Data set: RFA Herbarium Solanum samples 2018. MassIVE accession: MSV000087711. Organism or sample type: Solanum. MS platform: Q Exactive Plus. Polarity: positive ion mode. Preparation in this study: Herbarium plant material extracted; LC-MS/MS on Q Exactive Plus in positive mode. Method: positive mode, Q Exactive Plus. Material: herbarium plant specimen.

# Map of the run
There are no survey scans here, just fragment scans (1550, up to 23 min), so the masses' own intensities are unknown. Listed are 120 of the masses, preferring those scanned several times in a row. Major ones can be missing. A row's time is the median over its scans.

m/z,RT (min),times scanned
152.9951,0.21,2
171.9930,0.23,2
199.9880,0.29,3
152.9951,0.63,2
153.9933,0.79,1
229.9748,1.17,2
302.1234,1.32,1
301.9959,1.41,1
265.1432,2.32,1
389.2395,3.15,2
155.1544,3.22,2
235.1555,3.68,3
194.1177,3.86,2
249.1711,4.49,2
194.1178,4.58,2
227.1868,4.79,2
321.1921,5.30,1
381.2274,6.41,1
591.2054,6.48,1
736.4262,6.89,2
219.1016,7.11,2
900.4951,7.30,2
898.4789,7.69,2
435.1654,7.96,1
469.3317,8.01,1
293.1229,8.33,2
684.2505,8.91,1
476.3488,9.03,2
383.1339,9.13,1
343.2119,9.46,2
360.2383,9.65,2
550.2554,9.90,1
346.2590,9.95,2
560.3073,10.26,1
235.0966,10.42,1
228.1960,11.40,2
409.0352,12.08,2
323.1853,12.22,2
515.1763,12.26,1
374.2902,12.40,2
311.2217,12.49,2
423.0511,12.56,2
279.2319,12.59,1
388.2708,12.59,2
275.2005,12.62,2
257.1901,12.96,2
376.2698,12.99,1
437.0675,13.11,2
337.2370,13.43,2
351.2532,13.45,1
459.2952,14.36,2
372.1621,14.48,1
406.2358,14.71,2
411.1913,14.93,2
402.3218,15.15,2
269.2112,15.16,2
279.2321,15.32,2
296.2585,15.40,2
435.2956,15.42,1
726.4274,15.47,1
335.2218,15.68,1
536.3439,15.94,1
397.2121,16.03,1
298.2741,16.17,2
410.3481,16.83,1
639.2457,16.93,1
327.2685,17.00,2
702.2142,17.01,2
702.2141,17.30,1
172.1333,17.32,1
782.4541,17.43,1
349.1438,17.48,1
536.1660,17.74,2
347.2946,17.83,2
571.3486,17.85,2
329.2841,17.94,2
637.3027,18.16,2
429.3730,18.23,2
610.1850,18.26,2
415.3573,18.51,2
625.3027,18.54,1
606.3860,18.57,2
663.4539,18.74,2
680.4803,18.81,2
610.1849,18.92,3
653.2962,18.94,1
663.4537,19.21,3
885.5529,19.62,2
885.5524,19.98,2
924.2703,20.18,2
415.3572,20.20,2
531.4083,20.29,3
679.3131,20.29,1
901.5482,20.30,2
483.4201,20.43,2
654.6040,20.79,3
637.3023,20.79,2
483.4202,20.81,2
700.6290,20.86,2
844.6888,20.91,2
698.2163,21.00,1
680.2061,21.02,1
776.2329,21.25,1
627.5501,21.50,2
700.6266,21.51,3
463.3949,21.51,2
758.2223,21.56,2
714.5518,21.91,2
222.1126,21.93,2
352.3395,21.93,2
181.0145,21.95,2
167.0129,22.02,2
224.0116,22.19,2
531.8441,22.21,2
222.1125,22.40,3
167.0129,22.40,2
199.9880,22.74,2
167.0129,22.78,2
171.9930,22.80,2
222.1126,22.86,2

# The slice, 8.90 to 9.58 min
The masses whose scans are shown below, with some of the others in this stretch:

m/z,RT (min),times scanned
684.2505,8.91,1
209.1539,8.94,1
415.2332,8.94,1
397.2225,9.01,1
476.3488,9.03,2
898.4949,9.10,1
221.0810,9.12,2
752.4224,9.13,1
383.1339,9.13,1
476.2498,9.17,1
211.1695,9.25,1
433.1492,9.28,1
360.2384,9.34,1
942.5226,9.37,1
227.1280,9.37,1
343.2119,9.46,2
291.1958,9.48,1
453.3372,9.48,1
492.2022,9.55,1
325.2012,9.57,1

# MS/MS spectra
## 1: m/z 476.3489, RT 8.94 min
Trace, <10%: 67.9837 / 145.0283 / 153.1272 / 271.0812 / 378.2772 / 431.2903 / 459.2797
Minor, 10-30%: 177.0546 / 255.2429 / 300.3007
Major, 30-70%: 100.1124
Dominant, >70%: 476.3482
Ion C27H46N3O4+, likely [M+H]+ of C27H45N3O4; structure open. Confidence 0.78.
Peak formulas, by exact mass:
  100.1124 C6H14N+
  153.1272 C10H17O+
  177.0546 C10H9O3+
  255.2429 C15H31N2O+
  300.3007 C17H38N3O+ (loss of C10H8O3)
  431.2903 C25H39N2O4+ (loss of C2H7N)
  476.3482 precursor

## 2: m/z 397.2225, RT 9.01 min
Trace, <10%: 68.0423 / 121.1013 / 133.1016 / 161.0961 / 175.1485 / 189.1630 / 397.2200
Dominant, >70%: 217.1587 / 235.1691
Ion C21H33O7+, likely [M+H]+ of C21H32O7; structure open. Confidence 0.71. Likely class: Prenol lipids.
Peak formulas, by exact mass:
  161.0961 C11H13O+
  175.1485 C13H19+
  189.1630 C14H21+
  217.1587 C15H21O+ (loss of C6H12O6)
  235.1691 C15H23O2+ (loss of C6H10O5)
  397.2200 precursor

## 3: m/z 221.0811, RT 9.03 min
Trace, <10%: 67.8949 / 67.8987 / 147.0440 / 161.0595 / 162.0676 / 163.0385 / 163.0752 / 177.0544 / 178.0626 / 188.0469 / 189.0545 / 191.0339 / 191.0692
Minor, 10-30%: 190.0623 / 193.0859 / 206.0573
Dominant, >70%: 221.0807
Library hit: 3,4,5-Trimethoxycinnamic acid; C12H14O5; [M+H-H2O]+; COc1cc(C=CC(=O)O)cc(OC)c1OC. Class: Phenylpropanoids and polyketides > Cinnamic acids and derivatives.
Peak formulas, by exact mass:
  147.0440 C9H7O2+ coumaroyl acylium
  161.0595 C10H9O2+ (loss of C2H4O2)
  162.0676 C10H10O2+•
  163.0752 C10H11O2+ (loss of C2H2O2)
  177.0544 C10H9O3+ feruloyl acylium
  178.0626 C10H10O3+•
  189.0545 C11H9O3+ (loss of CH4O)
  190.0623 C11H10O3+•
  191.0339 C10H7O4+ (loss of C2H6)
  193.0859 C11H13O3+ (loss of CO)
  206.0573 C11H10O4+•
  221.0807 precursor

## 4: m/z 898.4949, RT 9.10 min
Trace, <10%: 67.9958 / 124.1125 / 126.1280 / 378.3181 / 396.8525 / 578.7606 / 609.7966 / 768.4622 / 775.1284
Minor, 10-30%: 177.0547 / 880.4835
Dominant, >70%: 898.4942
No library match. No confident formula. Precursor loses H2O to 880.4835. Fragments with one fitting formula: 126.1280 C8H16N+, 124.1125 C8H14N+.

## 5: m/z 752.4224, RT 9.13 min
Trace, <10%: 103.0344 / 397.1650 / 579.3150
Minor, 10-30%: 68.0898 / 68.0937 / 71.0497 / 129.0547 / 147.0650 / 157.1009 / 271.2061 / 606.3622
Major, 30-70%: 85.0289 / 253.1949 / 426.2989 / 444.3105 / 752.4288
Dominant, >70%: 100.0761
Ion C39H62NO13+, likely [M+H]+ of C39H61NO13; structure open. Confidence 0.71.
Peak formulas, by exact mass:
  71.0497 C4H7O+
  85.0289 C4H5O2+
  100.0761 C5H10NO+
  129.0547 C6H9O3+
  147.0650 C6H11O4+
  157.1009 C12H13+
  253.1949 C19H25+
  271.2061 C19H27O+
  397.1650 C23H25O6+
  426.2989 C24H42O6+•
  444.3105 C27H42NO4+
  606.3622 C30H54O12+•
  752.4288 precursor

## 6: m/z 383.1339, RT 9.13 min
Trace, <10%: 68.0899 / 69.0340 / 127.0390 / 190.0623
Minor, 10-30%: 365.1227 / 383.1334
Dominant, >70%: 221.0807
The ion is C18H23O9+. Confidence 1.00. Likely class: Cinnamic acids and derivatives.
Peak formulas, by exact mass:
  69.0340 C4H5O+
  127.0390 C6H7O3+
  221.0807 C12H13O4+ (loss of C6H10O5)
  365.1227 C18H21O8+ (loss of H2O)
  383.1334 precursor

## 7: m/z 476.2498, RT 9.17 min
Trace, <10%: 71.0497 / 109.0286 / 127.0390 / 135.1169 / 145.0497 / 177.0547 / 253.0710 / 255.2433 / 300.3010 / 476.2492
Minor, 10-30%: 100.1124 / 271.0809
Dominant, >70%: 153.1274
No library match. Formula candidates: C22H38NO10+, score 0.83. Under C22H38NO10+: fragment formulas: 271.0809 C12H15O7+, 177.0547 C10H9O3+, 153.1274 C10H17O+, 145.0497 C6H9O4+, 135.1169 C10H15+, 127.0390 C6H7O3+, 109.0286 C6H5O2+.

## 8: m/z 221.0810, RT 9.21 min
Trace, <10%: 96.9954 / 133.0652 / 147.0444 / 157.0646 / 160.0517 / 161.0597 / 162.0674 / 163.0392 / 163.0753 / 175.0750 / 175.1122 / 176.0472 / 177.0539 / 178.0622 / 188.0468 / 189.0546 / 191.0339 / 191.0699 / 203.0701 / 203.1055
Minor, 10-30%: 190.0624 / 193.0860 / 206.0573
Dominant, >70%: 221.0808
C12H14O5, seen as [M+H-H2O]+. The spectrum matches 3,4,5-Trimethoxycinnamic acid, COc1cc(C=CC(=O)O)cc(OC)c1OC (MSI level 2).
Peak formulas, by exact mass:
  133.0652 C9H9O+ (loss of C3H4O3)
  147.0444 C9H7O2+ coumaroyl acylium
  161.0597 C10H9O2+ (loss of C2H4O2)
  162.0674 C10H10O2+•
  163.0392 C9H7O3+ caffeoyl acylium
  163.0753 C10H11O2+ (loss of C2H2O2)
  177.0539 C10H9O3+ feruloyl acylium
  178.0622 C10H10O3+•
  189.0546 C11H9O3+ (loss of CH4O)
  190.0624 C11H10O3+•
  191.0339 C10H7O4+ (loss of C2H6)
  191.0699 C11H11O3+ (loss of CH2O)
  193.0860 C11H13O3+ (loss of CO)
  206.0573 C11H10O4+•
  221.0808 precursor

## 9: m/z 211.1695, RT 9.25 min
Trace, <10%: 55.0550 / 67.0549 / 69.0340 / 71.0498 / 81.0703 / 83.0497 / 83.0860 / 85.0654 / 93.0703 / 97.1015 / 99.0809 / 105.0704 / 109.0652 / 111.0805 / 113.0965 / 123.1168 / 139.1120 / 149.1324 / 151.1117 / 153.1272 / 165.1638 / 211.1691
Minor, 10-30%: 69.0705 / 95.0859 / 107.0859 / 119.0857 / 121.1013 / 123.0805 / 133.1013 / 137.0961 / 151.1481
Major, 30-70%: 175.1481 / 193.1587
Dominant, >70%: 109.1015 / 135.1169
The ion is C13H23O2+. Confidence 1.00.
Peak formulas, by exact mass:
  69.0705 C5H9+ (loss of C8H14O2)
  81.0703 C6H9+ (loss of C7H14O2)
  83.0497 C5H7O+ (loss of C8H16O)
  83.0860 C6H11+ (loss of C7H12O2)
  95.0859 C7H11+ (loss of C6H12O2)
  99.0809 C6H11O+ (loss of C7H12O)
  107.0859 C8H11+ (loss of C5H12O2)
  109.0652 C7H9O+ (loss of C6H14O)
  109.1015 C8H13+ (loss of C5H10O2)
  121.1013 C9H13+ (loss of C4H10O2)
  123.0805 C8H11O+ (loss of C5H12O)
  123.1168 C9H15+ (loss of C4H8O2)
  133.1013 C10H13+
  135.1169 C10H15+ (loss of C3H8O2)
  137.0961 C9H13O+ (loss of C4H10O)
  149.1324 C11H17+ (loss of C2H6O2)
  151.1117 C10H15O+ (loss of C3H8O)
  151.1481 C11H19+ (loss of C2H4O2)
  153.1272 C10H17O+ (loss of C3H6O)
  165.1638 C12H21+ (loss of CH2O2)
  175.1481 C13H19+ (loss of 2 H2O)
  193.1587 C13H21O+ (loss of H2O)
  211.1691 precursor

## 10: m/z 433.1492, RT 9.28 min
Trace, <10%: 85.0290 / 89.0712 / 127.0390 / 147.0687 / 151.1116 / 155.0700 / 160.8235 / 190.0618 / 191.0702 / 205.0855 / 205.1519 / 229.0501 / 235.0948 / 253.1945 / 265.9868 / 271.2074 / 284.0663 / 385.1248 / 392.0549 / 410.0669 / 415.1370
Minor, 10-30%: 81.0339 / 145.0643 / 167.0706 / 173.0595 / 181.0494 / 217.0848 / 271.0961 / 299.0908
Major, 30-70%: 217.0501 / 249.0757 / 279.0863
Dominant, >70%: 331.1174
Tentative composition C22H25O9+. Confidence 0.79.
Peak formulas, by exact mass:
  81.0339 C5H5O+
  85.0290 C4H5O2+
  145.0643 C10H9O+
  155.0700 C8H11O3+
  167.0706 C9H11O3+
  173.0595 C11H9O2+
  181.0494 C9H9O4+
  191.0702 C11H11O3+
  217.0501 C12H9O4+
  229.0501 C13H9O4+
  249.0757 C13H13O5+ (loss of C9H12O4)
  271.0961 C16H15O4+ (loss of C6H10O5)
  279.0863 C14H15O6+ (loss of C8H10O3)
  299.0908 C17H15O5+ (loss of C5H10O4)
  331.1174 C18H19O6+ (loss of C4H6O3)

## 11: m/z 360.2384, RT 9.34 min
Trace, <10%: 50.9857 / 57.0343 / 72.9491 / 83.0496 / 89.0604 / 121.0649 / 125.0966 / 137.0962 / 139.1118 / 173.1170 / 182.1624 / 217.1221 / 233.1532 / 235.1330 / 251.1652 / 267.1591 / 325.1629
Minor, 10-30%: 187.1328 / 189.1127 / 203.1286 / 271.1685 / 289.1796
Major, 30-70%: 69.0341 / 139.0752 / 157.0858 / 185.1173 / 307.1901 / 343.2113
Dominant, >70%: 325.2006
Ion C18H34NO6+, likely [M+NH4]+ of C18H30O6; structure open. Confidence 0.98.
Peak formulas, by exact mass:
  57.0343 C3H5O+
  69.0341 C4H5O+
  83.0496 C5H7O+
  89.0604 C4H9O2+
  121.0649 C8H9O+
  125.0966 C8H13O+
  137.0962 C9H13O+
  139.0752 C8H11O2+
  139.1118 C9H15O+
  157.0858 C8H13O3+
  173.1170 C9H17O3+ (loss of C9H17NO3)
  185.1173 C10H17O3+ (loss of C8H17NO3)
  187.1328 C10H19O3+ (loss of C8H15NO3)
  189.1127 C9H17O4+ (loss of C9H17NO2)
  203.1286 C10H19O4+ (loss of C8H15NO2)
  233.1532 C15H21O2+
  251.1652 C15H23O3+
  267.1591 C15H23O4+
  289.1796 C18H25O3+
  307.1901 C18H27O4+ (loss of 2 H2O + NH3)
  325.2006 C18H29O5+ (loss of H2O + NH3)
  343.2113 C18H31O6+ (loss of NH3)

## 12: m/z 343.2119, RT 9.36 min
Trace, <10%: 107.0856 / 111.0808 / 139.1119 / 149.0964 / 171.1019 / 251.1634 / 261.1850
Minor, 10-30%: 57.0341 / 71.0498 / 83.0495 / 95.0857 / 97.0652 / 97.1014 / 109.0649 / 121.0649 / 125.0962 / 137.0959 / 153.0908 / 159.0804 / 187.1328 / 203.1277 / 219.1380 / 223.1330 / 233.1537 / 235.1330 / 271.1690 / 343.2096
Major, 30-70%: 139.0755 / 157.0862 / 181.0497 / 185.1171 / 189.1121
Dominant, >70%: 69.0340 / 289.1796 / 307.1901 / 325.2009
The ion is C18H31O6+. Confidence 0.98.
Peak formulas, by exact mass:
  57.0341 C3H5O+
  69.0340 C4H5O+
  71.0498 C4H7O+
  83.0495 C5H7O+
  95.0857 C7H11+
  97.0652 C6H9O+
  97.1014 C7H13+
  107.0856 C8H11+
  109.0649 C7H9O+
  111.0808 C7H11O+
  121.0649 C8H9O+
  125.0962 C8H13O+
  137.0959 C9H13O+
  139.0755 C8H11O2+
  139.1119 C9H15O+
  149.0964 C10H13O+ (loss of C8H18O5)
  153.0908 C9H13O2+ (loss of C9H18O4)
  157.0862 C8H13O3+ (loss of C10H18O3)
  159.0804 C11H11O+
  171.1019 C9H15O3+ (loss of C9H16O3)
  181.0497 C9H9O4+
  185.1171 C10H17O3+ (loss of C8H14O3)
  187.1328 C10H19O3+ (loss of C8H12O3)
  189.1121 C9H17O4+ (loss of C9H14O2)
  203.1277 C10H19O4+ (loss of C8H12O2)
  223.1330 C13H19O3+ (loss of C5H12O3)
  233.1537 C15H21O2+
  251.1634 C15H23O3+ (loss of C3H8O3)
  261.1850 C17H25O2+
  271.1690 C18H23O2+
  289.1796 C18H25O3+ (loss of 3 H2O)
  307.1901 C18H27O4+ (loss of 2 H2O)
  325.2009 C18H29O5+ (loss of H2O)
  343.2096 precursor

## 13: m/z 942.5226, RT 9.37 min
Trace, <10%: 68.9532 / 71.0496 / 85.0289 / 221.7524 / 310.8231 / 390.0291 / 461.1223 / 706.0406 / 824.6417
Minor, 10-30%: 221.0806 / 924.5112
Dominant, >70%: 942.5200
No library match. No confident formula. Precursor loses H2O to 924.5112. Fragments with one fitting formula: 85.0289 C4H5O2+, 71.0496 C4H7O+.

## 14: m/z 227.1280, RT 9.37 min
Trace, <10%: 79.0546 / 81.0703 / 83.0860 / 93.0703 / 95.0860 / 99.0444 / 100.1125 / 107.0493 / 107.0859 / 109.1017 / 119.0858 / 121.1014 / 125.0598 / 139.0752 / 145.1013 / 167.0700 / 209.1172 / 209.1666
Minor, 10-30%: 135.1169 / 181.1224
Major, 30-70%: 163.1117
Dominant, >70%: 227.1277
Ion C12H19O4+, likely [M+H]+ of C12H18O4; structure open. Confidence 0.90.
Peak formulas, by exact mass:
  81.0703 C6H9+ (loss of C6H10O4)
  83.0860 C6H11+ (loss of C6H8O4)
  93.0703 C7H9+ (loss of C5H10O4)
  95.0860 C7H11+ (loss of C5H8O4)
  107.0859 C8H11+ (loss of C4H8O4)
  119.0858 C9H11+ (loss of C3H8O4)
  121.1014 C9H13+ (loss of C3H6O4)
  125.0598 C7H9O2+ (loss of C5H10O2)
  135.1169 C10H15+ (loss of C2H4O4)
  145.1013 C11H13+
  163.1117 C11H15O+ (loss of CH2O2 + H2O)
  181.1224 C11H17O2+ (loss of CH2O2)
  209.1172 C12H17O3+ (loss of H2O)
  227.1277 precursor

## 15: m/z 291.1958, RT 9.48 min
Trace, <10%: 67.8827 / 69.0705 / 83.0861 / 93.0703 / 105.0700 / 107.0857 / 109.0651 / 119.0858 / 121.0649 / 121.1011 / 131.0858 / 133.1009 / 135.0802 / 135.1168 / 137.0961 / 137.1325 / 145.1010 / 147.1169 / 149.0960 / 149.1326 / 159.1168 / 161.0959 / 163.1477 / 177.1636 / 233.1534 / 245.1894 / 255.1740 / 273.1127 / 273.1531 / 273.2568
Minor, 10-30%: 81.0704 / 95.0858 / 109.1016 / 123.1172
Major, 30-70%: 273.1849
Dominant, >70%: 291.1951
The ion is C18H27O3+. Confidence 1.00.
Peak formulas, by exact mass:
  69.0705 C5H9+
  81.0704 C6H9+
  83.0861 C6H11+
  93.0703 C7H9+ (loss of C11H18O3)
  95.0858 C7H11+ (loss of C11H16O3)
  105.0700 C8H9+ (loss of C10H18O3)
  107.0857 C8H11+ (loss of C10H16O3)
  109.0651 C7H9O+ (loss of C11H18O2)
  109.1016 C8H13+ (loss of C10H14O3)
  119.0858 C9H11+ (loss of C9H16O3)
  121.0649 C8H9O+ (loss of C10H18O2)
  121.1011 C9H13+ (loss of C9H14O3)
  123.1172 C9H15+ (loss of C9H12O3)
  131.0858 C10H11+ (loss of C8H16O3)
  133.1009 C10H13+ (loss of C8H14O3)
  135.0802 C9H11O+ (loss of C9H16O2)
  135.1168 C10H15+ (loss of C8H12O3)
  137.0961 C9H13O+ (loss of C9H14O2)
  137.1325 C10H17+ (loss of C8H10O3)
  145.1010 C11H13+ (loss of C7H14O3)
  147.1169 C11H15+ (loss of C7H12O3)
  149.0960 C10H13O+ (loss of C8H14O2)
  149.1326 C11H17+ (loss of C7H10O3)
  159.1168 C12H15+ (loss of C6H12O3)
  161.0959 C11H13O+ (loss of C7H14O2)
  163.1477 C12H19+ (loss of C6H8O3)
  177.1636 C13H21+ (loss of C5H6O3)
  233.1534 C15H21O2+ (loss of C3H6O)
  245.1894 C17H25O+ (loss of CH2O2)
  255.1740 C18H23O+ (loss of 2 H2O)
  273.1849 C18H25O2+ (loss of H2O)
  291.1951 precursor

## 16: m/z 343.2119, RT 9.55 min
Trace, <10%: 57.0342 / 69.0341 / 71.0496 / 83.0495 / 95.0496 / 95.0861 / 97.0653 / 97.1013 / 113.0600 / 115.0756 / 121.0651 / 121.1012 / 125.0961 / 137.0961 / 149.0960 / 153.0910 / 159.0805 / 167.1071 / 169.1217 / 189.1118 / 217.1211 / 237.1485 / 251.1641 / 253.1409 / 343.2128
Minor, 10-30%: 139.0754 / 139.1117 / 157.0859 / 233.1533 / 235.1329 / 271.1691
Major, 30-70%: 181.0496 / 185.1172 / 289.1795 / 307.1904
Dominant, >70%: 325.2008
The ion is C18H31O6+. Confidence 0.98.
Peak formulas, by exact mass:
  57.0342 C3H5O+
  69.0341 C4H5O+
  71.0496 C4H7O+
  83.0495 C5H7O+
  95.0496 C6H7O+
  95.0861 C7H11+
  97.0653 C6H9O+
  97.1013 C7H13+
  113.0600 C6H9O2+
  115.0756 C6H11O2+
  121.0651 C8H9O+
  121.1012 C9H13+
  125.0961 C8H13O+
  137.0961 C9H13O+
  139.0754 C8H11O2+
  139.1117 C9H15O+
  149.0960 C10H13O+ (loss of C8H18O5)
  153.0910 C9H13O2+ (loss of C9H18O4)
  157.0859 C8H13O3+ (loss of C10H18O3)
  159.0805 C11H11O+
  167.1071 C10H15O2+ (loss of C8H16O4)
  169.1217 C10H17O2+ (loss of C8H14O4)
  181.0496 C9H9O4+
  185.1172 C10H17O3+ (loss of C8H14O3)
  189.1118 C9H17O4+ (loss of C9H14O2)
  233.1533 C15H21O2+
  237.1485 C14H21O3+ (loss of C4H10O3)
  251.1641 C15H23O3+ (loss of C3H8O3)
  271.1691 C18H23O2+
  289.1795 C18H25O3+ (loss of 3 H2O)
  307.1904 C18H27O4+ (loss of 2 H2O)
  325.2008 C18H29O5+ (loss of H2O)
  343.2128 precursor

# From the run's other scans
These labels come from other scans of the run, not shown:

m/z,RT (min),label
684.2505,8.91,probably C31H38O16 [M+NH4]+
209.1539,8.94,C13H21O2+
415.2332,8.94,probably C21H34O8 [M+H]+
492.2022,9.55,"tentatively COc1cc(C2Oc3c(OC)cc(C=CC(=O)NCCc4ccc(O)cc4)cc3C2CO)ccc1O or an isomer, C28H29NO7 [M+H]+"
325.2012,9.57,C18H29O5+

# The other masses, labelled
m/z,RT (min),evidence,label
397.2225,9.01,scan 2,probably C21H32O7 [M+H]+
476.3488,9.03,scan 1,probably C27H45N3O4 [M+H]+
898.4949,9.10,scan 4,unknown
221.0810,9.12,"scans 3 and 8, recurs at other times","putatively 3,4,5-Trimethoxycinnamic acid, C12H14O5 [M+H-H2O]+ (perhaps background, or a peak's tail)"
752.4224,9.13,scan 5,probably C39H61NO13 [M+H]+
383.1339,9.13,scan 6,C18H23O9+
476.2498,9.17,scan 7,unknown
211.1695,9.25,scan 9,C13H23O2+
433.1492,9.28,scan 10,tentatively C22H25O9+
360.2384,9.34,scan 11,probably C18H30O6 [M+NH4]+
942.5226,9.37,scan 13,unknown
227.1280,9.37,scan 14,probably C12H18O4 [M+H]+
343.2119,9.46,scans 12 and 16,C18H31O6+
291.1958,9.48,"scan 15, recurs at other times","C18H27O3+ (perhaps background, or a peak's tail)"
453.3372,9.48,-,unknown